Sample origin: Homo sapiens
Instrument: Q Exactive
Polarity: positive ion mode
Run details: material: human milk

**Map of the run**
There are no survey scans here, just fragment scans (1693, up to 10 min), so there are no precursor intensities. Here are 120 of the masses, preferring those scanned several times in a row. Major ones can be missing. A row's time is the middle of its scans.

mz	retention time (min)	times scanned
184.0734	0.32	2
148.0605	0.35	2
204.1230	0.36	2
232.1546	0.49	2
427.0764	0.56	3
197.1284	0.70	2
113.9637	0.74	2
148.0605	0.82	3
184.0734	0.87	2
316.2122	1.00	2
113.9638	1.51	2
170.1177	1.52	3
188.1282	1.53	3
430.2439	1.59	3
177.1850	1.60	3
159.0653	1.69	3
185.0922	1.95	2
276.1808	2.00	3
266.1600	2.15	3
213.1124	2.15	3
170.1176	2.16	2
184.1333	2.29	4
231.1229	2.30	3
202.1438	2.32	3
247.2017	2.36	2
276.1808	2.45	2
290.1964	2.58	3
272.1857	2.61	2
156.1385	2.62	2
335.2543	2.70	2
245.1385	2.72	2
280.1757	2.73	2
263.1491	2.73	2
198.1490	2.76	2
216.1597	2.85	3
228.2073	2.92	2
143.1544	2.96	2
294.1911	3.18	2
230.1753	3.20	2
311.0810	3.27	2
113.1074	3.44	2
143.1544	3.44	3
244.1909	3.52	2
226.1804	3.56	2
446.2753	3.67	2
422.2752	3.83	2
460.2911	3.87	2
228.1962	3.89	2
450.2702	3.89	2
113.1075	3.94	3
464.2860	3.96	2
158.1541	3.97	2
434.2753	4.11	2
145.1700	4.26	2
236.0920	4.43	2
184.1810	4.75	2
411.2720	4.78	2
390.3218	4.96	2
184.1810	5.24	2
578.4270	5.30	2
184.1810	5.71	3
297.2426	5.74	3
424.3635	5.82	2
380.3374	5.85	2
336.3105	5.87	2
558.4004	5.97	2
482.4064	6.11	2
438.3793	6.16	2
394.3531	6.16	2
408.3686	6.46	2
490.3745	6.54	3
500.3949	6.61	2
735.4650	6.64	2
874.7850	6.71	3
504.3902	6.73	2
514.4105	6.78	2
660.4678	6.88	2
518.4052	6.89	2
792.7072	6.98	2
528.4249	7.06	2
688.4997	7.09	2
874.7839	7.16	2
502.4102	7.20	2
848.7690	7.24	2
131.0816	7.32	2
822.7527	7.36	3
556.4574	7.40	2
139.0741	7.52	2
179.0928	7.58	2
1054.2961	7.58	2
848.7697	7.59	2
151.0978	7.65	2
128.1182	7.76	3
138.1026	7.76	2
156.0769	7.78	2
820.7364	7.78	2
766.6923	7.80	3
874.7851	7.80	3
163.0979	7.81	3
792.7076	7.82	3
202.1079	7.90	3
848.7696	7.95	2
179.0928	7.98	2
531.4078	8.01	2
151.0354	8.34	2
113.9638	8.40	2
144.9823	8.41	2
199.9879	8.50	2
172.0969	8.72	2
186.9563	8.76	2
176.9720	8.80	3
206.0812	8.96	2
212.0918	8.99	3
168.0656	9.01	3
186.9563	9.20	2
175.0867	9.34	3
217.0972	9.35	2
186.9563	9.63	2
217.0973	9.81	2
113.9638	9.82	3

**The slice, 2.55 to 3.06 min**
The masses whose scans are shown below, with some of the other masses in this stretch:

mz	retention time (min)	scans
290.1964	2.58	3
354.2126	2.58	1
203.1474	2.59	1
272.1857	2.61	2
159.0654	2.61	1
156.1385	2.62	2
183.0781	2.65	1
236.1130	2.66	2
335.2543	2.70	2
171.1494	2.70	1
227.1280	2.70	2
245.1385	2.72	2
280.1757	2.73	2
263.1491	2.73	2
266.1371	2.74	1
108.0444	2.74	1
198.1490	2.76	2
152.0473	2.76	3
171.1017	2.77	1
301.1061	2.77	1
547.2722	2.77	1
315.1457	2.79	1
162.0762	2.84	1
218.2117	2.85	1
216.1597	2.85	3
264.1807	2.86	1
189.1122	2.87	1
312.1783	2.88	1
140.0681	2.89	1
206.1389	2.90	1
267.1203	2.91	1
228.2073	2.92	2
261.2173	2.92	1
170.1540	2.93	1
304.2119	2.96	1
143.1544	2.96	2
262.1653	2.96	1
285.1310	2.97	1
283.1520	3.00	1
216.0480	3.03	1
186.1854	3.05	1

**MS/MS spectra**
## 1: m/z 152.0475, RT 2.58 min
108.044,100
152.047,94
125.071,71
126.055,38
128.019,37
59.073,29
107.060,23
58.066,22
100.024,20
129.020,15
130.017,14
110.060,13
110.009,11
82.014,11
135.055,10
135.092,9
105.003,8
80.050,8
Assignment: Ion formula probably C6H11KNO+. Another ion of the same compound would help confirm this. Much of the strong signal is not assigned to this ion.

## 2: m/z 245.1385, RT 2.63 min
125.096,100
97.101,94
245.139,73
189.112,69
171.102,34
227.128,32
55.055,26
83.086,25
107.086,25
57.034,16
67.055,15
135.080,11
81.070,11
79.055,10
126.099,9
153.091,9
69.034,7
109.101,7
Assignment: Composition C12H21O5+; not identified further. Confidence 0.99.
Peak formulas, by exact mass: 55.055: C4H7+ | 57.034: C3H5O+ | 67.055: C5H7+ | 69.034: C4H5O+ | 79.055: C6H7+ | 81.070: C6H9+ | 83.086: C6H11+ | 97.101: C7H13+ | 107.086: C8H11+ | 109.101: C8H13+ | 125.096: C8H13O+ | 135.080: C9H11O+ | 153.091: C9H13O2+ loss of C3H8O3 | 171.102: C9H15O3+ loss of C3H6O2 | 189.112: C9H17O4+ loss of C3H4O | 227.128: C12H19O4+ loss of H2O | 245.139: C12H21O5+ (precursor)

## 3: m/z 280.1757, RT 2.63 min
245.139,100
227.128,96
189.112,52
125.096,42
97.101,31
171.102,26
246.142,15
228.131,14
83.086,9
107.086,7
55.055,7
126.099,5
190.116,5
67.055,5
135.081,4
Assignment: Ion C12H26NO6+, likely [M+NH4]+ of C12H22O6; structure open. Confidence 1.00.
Peak formulas, by exact mass: 55.055: C4H7+ | 67.055: C5H7+ | 83.086: C6H11+ | 97.101: C7H13+ | 107.086: C8H11+ | 125.096: C8H13O+ | 135.081: C9H11O+ | 171.102: C9H15O3+ | 189.112: C9H17O4+ loss of C3H9NO2 | 227.128: C12H19O4+ loss of 2 H2O + NH3 | 245.139: C12H21O5+ loss of H2O + NH3

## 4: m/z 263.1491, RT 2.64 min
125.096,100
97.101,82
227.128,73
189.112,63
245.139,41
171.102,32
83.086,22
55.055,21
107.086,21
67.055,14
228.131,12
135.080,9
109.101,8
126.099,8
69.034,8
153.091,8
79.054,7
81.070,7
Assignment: Elutes with scan 3, and the two masses fit one molecule, C12H22O6, as [M+NH4]+ there and [M+H]+ here. Tentative: MG 9:1;O2 (C12H22O6, [M+H]+).
Peak formulas, by exact mass: 55.055: C4H7+ | 67.055: C5H7+ | 69.034: C4H5O+ | 79.054: C6H7+ | 81.070: C6H9+ | 83.086: C6H11+ | 97.101: C7H13+ | 107.086: C8H11+ | 109.101: C8H13+ | 125.096: C8H13O+ | 135.080: C9H11O+ | 153.091: C9H13O2+ | 171.102: C9H15O3+ loss of C3H8O3 | 189.112: C9H17O4+ loss of C3H6O2 | 227.128: C12H19O4+ loss of 2 H2O | 245.139: C12H21O5+ loss of H2O

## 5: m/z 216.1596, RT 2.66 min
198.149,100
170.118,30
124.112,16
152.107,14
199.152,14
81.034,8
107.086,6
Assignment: Ion C11H22NO3+, likely [M+H]+ of C11H21NO3; structure open. Confidence 0.94.
Peak formulas, by exact mass: 81.034: C5H5O+ | 107.086: C8H11+ | 124.112: C8H14N+ loss of C3H8O3 | 152.107: C9H14NO+ | 170.118: C9H16NO2+ loss of C2H6O | 198.149: C11H20NO2+ loss of H2O
Chance of each structure for C11H21NO3 [M+H]+: 9-(ethylamino)-9-oxononanoic acid, CCNC(=O)CCCCCCCC(=O)O (in silico): 0.08 | CN(C)C(=O)CCCCCCCC(=O)O (in silico): 0.04 | not listed: 0.88

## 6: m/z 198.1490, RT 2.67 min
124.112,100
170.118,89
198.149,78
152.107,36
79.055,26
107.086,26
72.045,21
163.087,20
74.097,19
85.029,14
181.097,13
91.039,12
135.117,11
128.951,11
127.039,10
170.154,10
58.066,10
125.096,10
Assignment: Composition C11H20NO2+; not identified further. Confidence 0.95.
Peak formulas, by exact mass: 58.066: C3H8N+ | 72.045: C3H6NO+ | 74.097: C4H12N+ | 79.055: C6H7+ | 85.029: C4H5O2+ | 107.086: C8H11+ loss of C3H9NO2 | 124.112: C8H14N+ loss of C3H6O2 | 125.096: C8H13O+ loss of C3H7NO | 135.117: C10H15+ loss of CH5NO2 | 152.107: C9H14NO+ loss of C2H6O | 170.118: C9H16NO2+ loss of C2H4 | 170.154: C10H20NO+ loss of CO | 198.149: C11H20NO2+ (precursor)

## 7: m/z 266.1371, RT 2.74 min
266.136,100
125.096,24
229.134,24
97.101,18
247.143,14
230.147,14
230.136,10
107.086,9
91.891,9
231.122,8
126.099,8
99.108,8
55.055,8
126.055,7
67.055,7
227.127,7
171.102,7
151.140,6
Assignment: Low-mass fragments fit 171.102 C9H15O3+, 126.055 C6H8NO2+, 125.096 C8H13O+, 107.086 C8H11+, 97.101 C7H13+, 67.055 C5H7+.

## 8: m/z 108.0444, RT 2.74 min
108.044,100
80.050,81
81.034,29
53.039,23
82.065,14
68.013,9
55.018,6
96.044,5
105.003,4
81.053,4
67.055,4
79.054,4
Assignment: Composition C6H6NO+; not identified further. Confidence 0.99.
Peak formulas, by exact mass: 53.039: C4H5+ loss of C2HNO | 55.018: C3H3O+ loss of C3H3N | 68.013: C3H2NO+ loss of C3H4 | 80.050: C5H6N+ loss of CO | 81.034: C5H5O+ loss of HCN | 108.044: C6H6NO+ (precursor)
Chance of each structure: 3-amino-4-hydroxycyclohexa-2,5-dien-1-one, NC1=CC(=O)C=CC1O as [M+H-H2O]+: 0.18 | Pyridine-3-carbaldehyde, O=Cc1cccnc1 as [M+H]+: 0.05 | not listed: 0.77

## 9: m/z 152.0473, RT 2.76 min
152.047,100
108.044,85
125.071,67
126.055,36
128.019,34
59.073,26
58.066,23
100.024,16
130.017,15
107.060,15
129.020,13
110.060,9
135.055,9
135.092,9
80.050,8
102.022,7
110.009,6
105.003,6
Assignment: Low-mass fragments fit 108.044 C6H6NO+, 80.050 C5H6N+, 58.066 C3H8N+.

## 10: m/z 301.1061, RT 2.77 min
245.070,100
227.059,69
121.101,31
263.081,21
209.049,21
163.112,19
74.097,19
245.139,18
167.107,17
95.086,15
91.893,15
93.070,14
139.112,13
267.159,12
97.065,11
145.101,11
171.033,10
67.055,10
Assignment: Appears at about the same time as scan 4, and together they fit one molecule, C12H22O6, as [M+H]+ there and [M+K]+ here. From this scan alone: Low-mass fragments fit 167.107 C10H15O2+, 163.112 C11H15O+, 145.101 C11H13+, 139.112 C9H15O+, 121.101 C9H13+, 97.065 C6H9O+, 95.086 C7H11+, 93.070 C7H9+, 74.097 C4H12N+, 67.055 C5H7+.

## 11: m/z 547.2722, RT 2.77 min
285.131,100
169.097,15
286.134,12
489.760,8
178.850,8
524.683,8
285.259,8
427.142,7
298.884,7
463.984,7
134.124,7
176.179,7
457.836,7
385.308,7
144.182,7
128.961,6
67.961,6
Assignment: Comes out with scan 4, and the two masses fit one molecule, C12H22O6, as [M+H]+ there and [2M+Na]+ here. That would make the ion C24H44NaO12+.
Peak formulas, by exact mass: 285.131: C12H22NaO6+

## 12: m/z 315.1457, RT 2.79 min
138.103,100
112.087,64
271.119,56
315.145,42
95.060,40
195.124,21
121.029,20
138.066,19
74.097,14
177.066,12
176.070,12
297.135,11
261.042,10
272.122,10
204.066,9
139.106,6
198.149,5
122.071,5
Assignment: Ion C16H19N4O3+, likely [M+H]+ of C16H18N4O3; structure open. Confidence 0.73.
Peak formulas, by exact mass: 74.097: C4H12N+ | 95.060: C5H7N2+ | 112.087: C5H10N3+ | 121.029: C7H5O2+ | 122.071: C6H8N3+ | 138.066: C6H8N3O+ | 138.103: C7H12N3+ | 176.070: C10H10NO2+ | 177.066: C9H9N2O2+ | 195.124: C9H15N4O+ | 204.066: C11H10NO3+ | 271.119: C14H15N4O2+ loss of C2H4O | 297.135: C16H17N4O2+ loss of H2O | 315.145: C16H19N4O3+ (precursor)
Chance of each structure: CC1OC(c2ccccc2O)=NC1C(=O)NCCc1c[nH]cn1 as [M+H]+: 0.41 | CC(O)C(NC(=O)c1ccccc1O)C(=O)NCCc1cnc[nH]1 as [M+H-H2O]+: 0.30 | not listed: 0.29

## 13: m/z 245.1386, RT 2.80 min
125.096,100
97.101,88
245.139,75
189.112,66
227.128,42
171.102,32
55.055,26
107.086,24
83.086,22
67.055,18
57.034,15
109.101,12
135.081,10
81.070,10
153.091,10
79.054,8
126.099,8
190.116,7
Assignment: Elutes with scan 4, and the two masses fit one molecule, C12H22O6, as [M+H]+ there and [M+H-H2O]+ here. That would make the ion C12H21O5+.
Peak formulas, by exact mass: 55.055: C4H7+ | 57.034: C3H5O+ | 67.055: C5H7+ | 79.054: C6H7+ | 81.070: C6H9+ | 83.086: C6H11+ | 97.101: C7H13+ | 107.086: C8H11+ | 109.101: C8H13+ | 125.096: C8H13O+ | 135.081: C9H11O+ | 153.091: C9H13O2+ loss of C3H8O3 | 171.102: C9H15O3+ loss of C3H6O2 | 189.112: C9H17O4+ loss of C3H4O | 227.128: C12H19O4+ loss of H2O | 245.139: C12H21O5+ (precursor)

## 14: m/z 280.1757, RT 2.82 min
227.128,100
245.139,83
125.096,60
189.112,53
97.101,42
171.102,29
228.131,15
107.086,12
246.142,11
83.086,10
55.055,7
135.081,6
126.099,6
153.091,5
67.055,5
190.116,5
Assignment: Elutes with scan 4, and the two masses fit one molecule, C12H22O6, as [M+H]+ there and [M+NH4]+ here. That would make the ion C12H26NO6+.
Peak formulas, by exact mass: 55.055: C4H7+ | 67.055: C5H7+ | 83.086: C6H11+ | 97.101: C7H13+ | 107.086: C8H11+ | 125.096: C8H13O+ | 135.081: C9H11O+ | 153.091: C9H13O2+ | 171.102: C9H15O3+ | 189.112: C9H17O4+ loss of C3H9NO2 | 227.128: C12H19O4+ loss of 2 H2O + NH3 | 245.139: C12H21O5+ loss of H2O + NH3

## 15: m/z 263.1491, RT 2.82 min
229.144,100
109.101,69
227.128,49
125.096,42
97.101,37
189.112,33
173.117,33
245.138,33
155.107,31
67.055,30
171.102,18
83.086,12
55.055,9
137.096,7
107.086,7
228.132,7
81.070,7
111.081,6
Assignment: Elutes with scan 3, and the two masses fit one molecule, C12H22O6, as [M+NH4]+ there and [M+H]+ here. The ion is then C12H23O6+.
Peak formulas, by exact mass: 55.055: C4H7+ | 67.055: C5H7+ | 81.070: C6H9+ | 83.086: C6H11+ | 97.101: C7H13+ | 107.086: C8H11+ | 109.101: C8H13+ | 111.081: C7H11O+ | 125.096: C8H13O+ | 137.096: C9H13O+ | 155.107: C9H15O2+ | 171.102: C9H15O3+ loss of C3H8O3 | 173.117: C9H17O3+ loss of C3H6O3 | 189.112: C9H17O4+ loss of C3H6O2 | 227.128: C12H19O4+ loss of 2 H2O | 245.138: C12H21O5+ loss of H2O

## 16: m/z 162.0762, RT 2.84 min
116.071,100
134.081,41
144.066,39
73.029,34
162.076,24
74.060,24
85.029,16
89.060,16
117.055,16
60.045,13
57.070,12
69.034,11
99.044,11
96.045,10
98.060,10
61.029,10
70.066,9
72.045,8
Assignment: Composition C6H12NO4+; not identified further. Confidence 1.00.
Peak formulas, by exact mass: 57.070: C4H9+ | 60.045: C2H6NO+ | 61.029: C2H5O2+ | 69.034: C4H5O+ loss of C2H7NO3 | 70.066: C4H8N+ loss of C2H4O4 | 72.045: C3H6NO+ loss of C3H6O3 | 73.029: C3H5O2+ loss of C3H7NO2 | 74.060: C3H8NO+ loss of C3H4O3 | 85.029: C4H5O2+ loss of C2H7NO2 | 89.060: C4H9O2+ loss of C2H3NO2 | 96.045: C5H6NO+ | 98.060: C5H8NO+ loss of CH2O2 + H2O | 99.044: C5H7O2+ loss of CH5NO2 | 116.071: C5H10NO2+ loss of CH2O2 | 117.055: C5H9O3+ loss of CH3NO | 134.081: C5H12NO3+ loss of CO | 144.066: C6H10NO3+ loss of H2O | 162.076: C6H12NO4+ (precursor)

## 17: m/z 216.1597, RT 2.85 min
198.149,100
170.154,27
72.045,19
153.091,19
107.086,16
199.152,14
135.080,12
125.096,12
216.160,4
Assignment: Composition C11H22NO3+; not identified further. Confidence 1.00.
Peak formulas, by exact mass: 72.045: C3H6NO+ | 107.086: C8H11+ | 125.096: C8H13O+ loss of C3H9NO2 | 135.080: C9H11O+ | 153.091: C9H13O2+ | 170.154: C10H20NO+ loss of CH2O2 | 198.149: C11H20NO2+ loss of H2O | 216.160: C11H22NO3+ (precursor)

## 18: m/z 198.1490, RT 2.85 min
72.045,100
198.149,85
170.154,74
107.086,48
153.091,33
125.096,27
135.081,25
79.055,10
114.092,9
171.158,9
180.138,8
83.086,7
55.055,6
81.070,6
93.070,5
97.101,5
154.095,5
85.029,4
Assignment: Composition C11H20NO2+; not identified further. Confidence 1.00.
Peak formulas, by exact mass: 55.055: C4H7+ | 72.045: C3H6NO+ | 79.055: C6H7+ | 81.070: C6H9+ | 83.086: C6H11+ | 85.029: C4H5O2+ | 93.070: C7H9+ | 97.101: C7H13+ | 107.086: C8H11+ loss of C3H9NO2 | 114.092: C6H12NO+ loss of C5H8O | 125.096: C8H13O+ loss of C3H7NO | 135.081: C9H11O+ | 153.091: C9H13O2+ loss of C2H7N | 170.154: C10H20NO+ loss of CO | 180.138: C11H18NO+ loss of H2O | 198.149: C11H20NO2+ (precursor)

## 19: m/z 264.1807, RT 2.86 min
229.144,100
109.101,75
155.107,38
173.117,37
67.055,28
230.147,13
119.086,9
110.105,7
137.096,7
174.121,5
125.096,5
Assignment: Tentatively the lipid MG 9:1;O (C12H22O5, [M+NH4]+). Confidence 0.56.
Peak formulas, by exact mass: 67.055: C5H7+ | 109.101: C8H13+ | 119.086: C9H11+ | 125.096: C8H13O+ | 137.096: C9H13O+ | 155.107: C9H15O2+ | 173.117: C9H17O3+ loss of C3H9NO2 | 229.144: C12H21O4+ loss of H2O + NH3

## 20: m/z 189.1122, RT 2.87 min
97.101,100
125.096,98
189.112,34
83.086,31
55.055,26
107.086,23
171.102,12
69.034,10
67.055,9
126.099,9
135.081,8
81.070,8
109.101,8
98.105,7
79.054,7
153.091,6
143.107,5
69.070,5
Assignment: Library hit: Azelaic acid; C9H16O4; [M+H]+; O=C(O)CCCCCCCC(=O)O.
Peak formulas, by exact mass: 55.055: C4H7+ | 67.055: C5H7+ | 69.034: C4H5O+ | 69.070: C5H9+ | 79.054: C6H7+ | 81.070: C6H9+ | 83.086: C6H11+ | 97.101: C7H13+ loss of C2H4O4 | 107.086: C8H11+ | 109.101: C8H13+ loss of CH4O4 | 125.096: C8H13O+ loss of CH2O2 + H2O | 135.081: C9H11O+ loss of 3 H2O | 143.107: C8H15O2+ loss of CH2O2 | 153.091: C9H13O2+ loss of 2 H2O | 171.102: C9H15O3+ loss of H2O | 189.112: C9H17O4+ (precursor)

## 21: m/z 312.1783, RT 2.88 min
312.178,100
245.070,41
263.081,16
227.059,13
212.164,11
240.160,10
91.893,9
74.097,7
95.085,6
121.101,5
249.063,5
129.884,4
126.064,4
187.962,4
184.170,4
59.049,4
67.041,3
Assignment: Composition C14H27NNaO5+; not identified further. Another ion of the same compound would help confirm this.

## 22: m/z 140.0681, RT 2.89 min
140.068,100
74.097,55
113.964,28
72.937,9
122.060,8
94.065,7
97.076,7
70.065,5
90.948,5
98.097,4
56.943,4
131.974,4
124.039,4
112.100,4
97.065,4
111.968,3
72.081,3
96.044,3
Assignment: Low-mass fragments fit 70.065 C4H8N+.

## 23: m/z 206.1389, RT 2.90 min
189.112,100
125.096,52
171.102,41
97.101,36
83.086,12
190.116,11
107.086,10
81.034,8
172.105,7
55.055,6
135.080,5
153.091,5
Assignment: Comes out with scan 20, and the two masses fit one molecule, C9H16O4, as [M+H]+ there and [M+NH4]+ here. The ion is then C9H20NO4+.
Peak formulas, by exact mass: 55.055: C4H7+ | 81.034: C5H5O+ | 83.086: C6H11+ | 97.101: C7H13+ | 107.086: C8H11+ | 125.096: C8H13O+ | 135.080: C9H11O+ | 153.091: C9H13O2+ loss of 2 H2O + NH3 | 171.102: C9H15O3+ loss of H2O + NH3 | 189.112: C9H17O4+ loss of NH3
Chance of each structure for C9H16O4 [M+NH4]+: Azelaic acid, O=C(O)CCCCCCCC(=O)O: 0.28 | not listed: 0.72

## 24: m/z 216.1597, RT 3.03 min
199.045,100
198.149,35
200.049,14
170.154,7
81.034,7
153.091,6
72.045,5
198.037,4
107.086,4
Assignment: Ion C11H22NO3+, likely [M+H]+ of C11H21NO3; structure open. Much of the strong signal is not assigned to this ion.

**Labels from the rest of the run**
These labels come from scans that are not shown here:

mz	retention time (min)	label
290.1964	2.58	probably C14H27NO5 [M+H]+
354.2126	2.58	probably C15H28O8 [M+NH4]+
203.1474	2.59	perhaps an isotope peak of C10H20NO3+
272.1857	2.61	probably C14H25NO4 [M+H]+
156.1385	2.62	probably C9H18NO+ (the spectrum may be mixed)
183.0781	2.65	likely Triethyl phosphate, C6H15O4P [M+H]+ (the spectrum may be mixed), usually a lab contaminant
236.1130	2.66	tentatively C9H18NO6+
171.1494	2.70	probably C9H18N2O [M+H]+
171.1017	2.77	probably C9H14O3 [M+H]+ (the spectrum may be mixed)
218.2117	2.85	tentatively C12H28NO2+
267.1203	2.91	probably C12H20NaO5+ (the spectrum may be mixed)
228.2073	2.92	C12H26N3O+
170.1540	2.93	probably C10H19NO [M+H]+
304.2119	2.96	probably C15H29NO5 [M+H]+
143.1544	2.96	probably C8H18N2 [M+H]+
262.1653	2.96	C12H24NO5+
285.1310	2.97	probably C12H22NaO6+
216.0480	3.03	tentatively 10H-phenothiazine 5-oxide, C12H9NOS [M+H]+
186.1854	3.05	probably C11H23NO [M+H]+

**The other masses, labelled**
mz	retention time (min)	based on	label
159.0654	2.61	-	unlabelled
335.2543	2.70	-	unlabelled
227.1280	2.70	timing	probably [M+H-2H2O]+ of the molecule that gives 263.1491 (tentatively MG 9:1;O2 or an isomer)
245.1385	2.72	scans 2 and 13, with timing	probably [M+H-H2O]+ of the molecule that gives 263.1491 (tentatively MG 9:1;O2 or an isomer)
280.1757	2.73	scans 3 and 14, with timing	probably [M+NH4]+ of the molecule that gives 263.1491 (tentatively MG 9:1;O2 or an isomer)
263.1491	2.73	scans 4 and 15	tentatively MG 9:1;O2 or an isomer, C12H22O6 [M+H]+
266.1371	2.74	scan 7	unlabelled
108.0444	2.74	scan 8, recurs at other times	C6H6NO+ (perhaps background, or a peak's tail)
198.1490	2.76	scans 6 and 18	C11H20NO2+
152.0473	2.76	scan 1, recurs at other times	tentatively C6H11KNO+ (the spectrum may be mixed) (perhaps background, or a peak's tail)
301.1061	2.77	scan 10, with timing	probably [M+K]+ of the molecule that gives 263.1491 (tentatively MG 9:1;O2 or an isomer)
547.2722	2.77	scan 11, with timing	probably [2M+Na]+ of the molecule that gives 263.1491 (tentatively MG 9:1;O2 or an isomer)
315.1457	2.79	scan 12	probably C16H18N4O3 [M+H]+
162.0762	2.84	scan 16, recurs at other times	C6H12NO4+ (perhaps background, or a peak's tail)
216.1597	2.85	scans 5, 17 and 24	probably C11H21NO3 [M+H]+
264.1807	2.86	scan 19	tentatively MG 9:1;O, C12H22O5 [M+NH4]+
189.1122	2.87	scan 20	putatively Azelaic acid, C9H16O4 [M+H]+
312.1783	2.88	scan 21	probably C14H27NNaO5+
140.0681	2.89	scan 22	unlabelled
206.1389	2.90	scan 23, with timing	probably [M+NH4]+ of the molecule that gives 189.1122 (putatively Azelaic acid)
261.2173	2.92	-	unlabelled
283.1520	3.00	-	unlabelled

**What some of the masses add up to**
- At 2.73 min, 6 masses probably come from one molecule, tentatively MG 9:1;O2 or an isomer (C12H22O6): 263.1491 [M+H]+, 280.1757 [M+NH4]+, 301.1061 [M+K]+, 245.1385 [M+H-H2O]+, 227.1280 [M+H-2H2O]+ and 547.2722 [2M+Na]+.
- At 2.87 min, 2 masses probably come from one molecule, putatively Azelaic acid (C9H16O4): 189.1122 [M+H]+ and 206.1389 [M+NH4]+.